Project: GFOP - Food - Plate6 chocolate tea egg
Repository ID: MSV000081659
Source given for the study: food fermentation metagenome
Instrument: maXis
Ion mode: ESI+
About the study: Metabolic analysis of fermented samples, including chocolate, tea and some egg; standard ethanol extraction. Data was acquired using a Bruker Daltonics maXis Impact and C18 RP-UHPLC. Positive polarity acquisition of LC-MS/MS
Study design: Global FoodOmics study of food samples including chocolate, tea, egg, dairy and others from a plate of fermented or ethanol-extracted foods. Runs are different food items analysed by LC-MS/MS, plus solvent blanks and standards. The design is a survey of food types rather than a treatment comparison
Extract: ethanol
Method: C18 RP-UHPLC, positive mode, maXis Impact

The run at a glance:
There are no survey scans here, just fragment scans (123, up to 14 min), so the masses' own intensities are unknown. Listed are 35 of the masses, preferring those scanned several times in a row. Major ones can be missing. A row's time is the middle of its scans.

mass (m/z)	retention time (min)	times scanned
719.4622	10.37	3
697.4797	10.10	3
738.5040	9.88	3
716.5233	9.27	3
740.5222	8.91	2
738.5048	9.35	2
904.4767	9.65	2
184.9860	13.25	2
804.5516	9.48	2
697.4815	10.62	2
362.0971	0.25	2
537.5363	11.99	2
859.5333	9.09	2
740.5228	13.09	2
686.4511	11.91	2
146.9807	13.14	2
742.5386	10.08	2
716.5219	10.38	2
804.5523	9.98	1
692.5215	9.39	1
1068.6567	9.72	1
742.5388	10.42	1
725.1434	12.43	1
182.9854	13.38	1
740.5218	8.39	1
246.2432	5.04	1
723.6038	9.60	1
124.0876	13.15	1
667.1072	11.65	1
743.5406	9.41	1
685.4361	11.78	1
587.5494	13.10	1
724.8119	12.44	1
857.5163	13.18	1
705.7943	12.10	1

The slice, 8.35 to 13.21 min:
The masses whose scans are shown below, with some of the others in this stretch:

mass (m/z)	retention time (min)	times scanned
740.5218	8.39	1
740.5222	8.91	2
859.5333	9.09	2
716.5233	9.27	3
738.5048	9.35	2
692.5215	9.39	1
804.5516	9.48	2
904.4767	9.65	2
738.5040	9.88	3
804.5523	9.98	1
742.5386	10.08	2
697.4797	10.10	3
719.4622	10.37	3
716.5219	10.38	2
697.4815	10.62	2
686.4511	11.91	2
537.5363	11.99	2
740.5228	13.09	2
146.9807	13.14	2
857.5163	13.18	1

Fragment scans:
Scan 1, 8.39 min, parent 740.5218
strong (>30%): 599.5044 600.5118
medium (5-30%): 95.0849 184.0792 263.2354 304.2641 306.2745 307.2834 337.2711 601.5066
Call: Ion formula C41H75NO8P+; adduct and structure open. Class: Glycerophospholipids.
Peak assignments:
  m/z 95.0849 C7H11+
  m/z 304.2641 C20H34NO+
  m/z 599.5044 C39H67O4+
  m/z 600.5118 C35H71NO4P+

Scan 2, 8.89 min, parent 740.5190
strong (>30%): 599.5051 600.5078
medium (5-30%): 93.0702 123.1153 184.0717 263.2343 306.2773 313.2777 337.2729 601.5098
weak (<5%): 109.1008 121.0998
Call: Ion formula C41H75NO8P+; adduct and structure open. Class: Glycerophospholipids.
Peak assignments:
  m/z 93.0702 C7H9+
  m/z 109.1008 C8H13+
  m/z 337.2729 C21H37O3+
  m/z 599.5051 C39H67O4+

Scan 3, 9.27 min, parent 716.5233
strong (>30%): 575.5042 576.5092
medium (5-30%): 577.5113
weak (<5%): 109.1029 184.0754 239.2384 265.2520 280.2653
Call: PE 34:2, C39H74NO8P, [M+H]+; phosphatidylethanolamine by its class-specific fragments.
Peak assignments:
  m/z 265.2520 C18H33O+
  m/z 575.5042 C37H67O4+

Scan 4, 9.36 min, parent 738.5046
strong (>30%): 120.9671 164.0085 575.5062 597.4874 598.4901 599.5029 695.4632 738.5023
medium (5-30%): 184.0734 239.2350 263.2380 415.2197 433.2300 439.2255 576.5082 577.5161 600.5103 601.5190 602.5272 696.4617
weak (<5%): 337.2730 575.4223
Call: Comes out with scan 3, and the two masses fit one molecule, C39H74NO8P, as [M+H]+ there and [M+Na]+ here. That would make the ion C39H74NNaO8P+.
Peak assignments:
  m/z 164.0085 C2H8NNaO4P+
  m/z 263.2380 C18H31O+
  m/z 575.4223 C33H61NaO4P+
  m/z 575.5062 C37H67O4+
  m/z 577.5161 C35H70NaO4+
  m/z 599.5029 C37H68NaO4+
  m/z 601.5190 C37H70NaO4+
  m/z 602.5272 C35H73NO4P+
  m/z 695.4632 C37H69NaO8P+
  m/z 738.5023 C39H74NNaO8P+ (precursor)

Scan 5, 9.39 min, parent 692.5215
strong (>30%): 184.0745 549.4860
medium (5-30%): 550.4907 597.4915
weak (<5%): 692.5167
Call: [M+H]+ of PC 29:0, C37H74NO8P.
Peak assignments:
  m/z 184.0745 C5H15NO4P+
  m/z 692.5167 C37H75NO8P+ (precursor)

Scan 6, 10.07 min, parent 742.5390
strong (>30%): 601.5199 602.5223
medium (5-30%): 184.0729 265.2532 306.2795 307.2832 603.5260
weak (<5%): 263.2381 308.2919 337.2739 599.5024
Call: Ion formula C41H77NO8P+; adduct and structure open. Class: Glycerophospholipids.
Peak assignments:
  m/z 184.0729 C5H15NO4P+
  m/z 263.2381 C18H31O+
  m/z 265.2532 C18H33O+
  m/z 306.2795 C20H36NO+
  m/z 599.5024 C39H67O4+
  m/z 601.5199 C39H69O4+

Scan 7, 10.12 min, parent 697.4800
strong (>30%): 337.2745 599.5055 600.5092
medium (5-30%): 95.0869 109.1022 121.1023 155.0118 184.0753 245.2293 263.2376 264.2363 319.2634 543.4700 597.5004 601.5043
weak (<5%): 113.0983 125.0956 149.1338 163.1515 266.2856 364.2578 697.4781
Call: Ion C39H70O8P+, likely [M+H]+ of C39H69O8P; structure open. Class: Glycerophospholipids.
Peak assignments:
  m/z 109.1022 C8H13+
  m/z 121.1023 C9H13+
  m/z 125.0956 C8H13O+
  m/z 263.2376 C18H31O+
  m/z 319.2634 C21H35O2+
  m/z 337.2745 C21H37O3+
  m/z 597.5004 C36H70O4P+
  m/z 599.5055 C39H67O4+
  m/z 697.4781 C39H70O8P+ (precursor)

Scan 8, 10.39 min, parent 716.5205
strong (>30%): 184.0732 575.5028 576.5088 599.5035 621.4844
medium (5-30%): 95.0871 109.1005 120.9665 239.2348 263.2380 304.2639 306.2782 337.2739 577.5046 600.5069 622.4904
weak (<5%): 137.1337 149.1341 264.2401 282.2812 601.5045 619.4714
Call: Ion formula C39H75NO8P+; adduct and structure open. Class: Glycerophospholipids.
Peak assignments:
  m/z 109.1005 C8H13+
  m/z 184.0732 C5H15NO4P+
  m/z 263.2380 C18H31O+
  m/z 304.2639 C20H34NO+
  m/z 337.2739 C21H37O3+
  m/z 575.5028 C37H67O4+
  m/z 621.4844 C34H70O7P+

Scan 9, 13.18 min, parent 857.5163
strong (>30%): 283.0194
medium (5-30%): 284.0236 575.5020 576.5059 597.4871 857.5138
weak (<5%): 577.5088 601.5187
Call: Ion C43H79NaO13P+, likely [M+Na]+ of C43H79O13P; structure open. Class: Glycerophospholipids.
Peak assignments:
  m/z 283.0194 C6H13NaO9P+
  m/z 857.5138 C43H79NaO13P+ (precursor)

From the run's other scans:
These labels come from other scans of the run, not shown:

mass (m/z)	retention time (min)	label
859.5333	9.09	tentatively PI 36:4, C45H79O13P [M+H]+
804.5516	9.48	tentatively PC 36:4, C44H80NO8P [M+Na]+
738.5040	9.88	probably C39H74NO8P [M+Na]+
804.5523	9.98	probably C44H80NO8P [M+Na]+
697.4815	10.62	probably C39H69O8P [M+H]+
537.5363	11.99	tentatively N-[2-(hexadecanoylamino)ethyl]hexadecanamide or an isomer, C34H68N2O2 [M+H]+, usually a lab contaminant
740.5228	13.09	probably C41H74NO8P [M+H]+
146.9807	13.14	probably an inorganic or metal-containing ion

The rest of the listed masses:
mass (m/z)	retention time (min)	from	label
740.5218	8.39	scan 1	C41H75NO8P+
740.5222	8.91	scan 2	C41H75NO8P+
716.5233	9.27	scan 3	PE 34:2, C39H74NO8P [M+H]+
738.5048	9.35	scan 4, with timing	probably [M+Na]+ of the molecule that gives 716.5233 (PE 34:2)
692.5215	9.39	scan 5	PC 29:0, C37H74NO8P [M+H]+
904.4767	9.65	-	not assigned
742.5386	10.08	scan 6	C41H77NO8P+
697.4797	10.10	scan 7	probably C39H69O8P [M+H]+
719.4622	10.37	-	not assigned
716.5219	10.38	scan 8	C39H75NO8P+
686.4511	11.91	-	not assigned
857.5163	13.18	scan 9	probably C43H79O13P [M+Na]+

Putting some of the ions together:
- At 9.27 min, 2 masses probably come from one molecule, PE 34:2 (C39H74NO8P): 716.5233 [M+H]+ and 738.5048 [M+Na]+.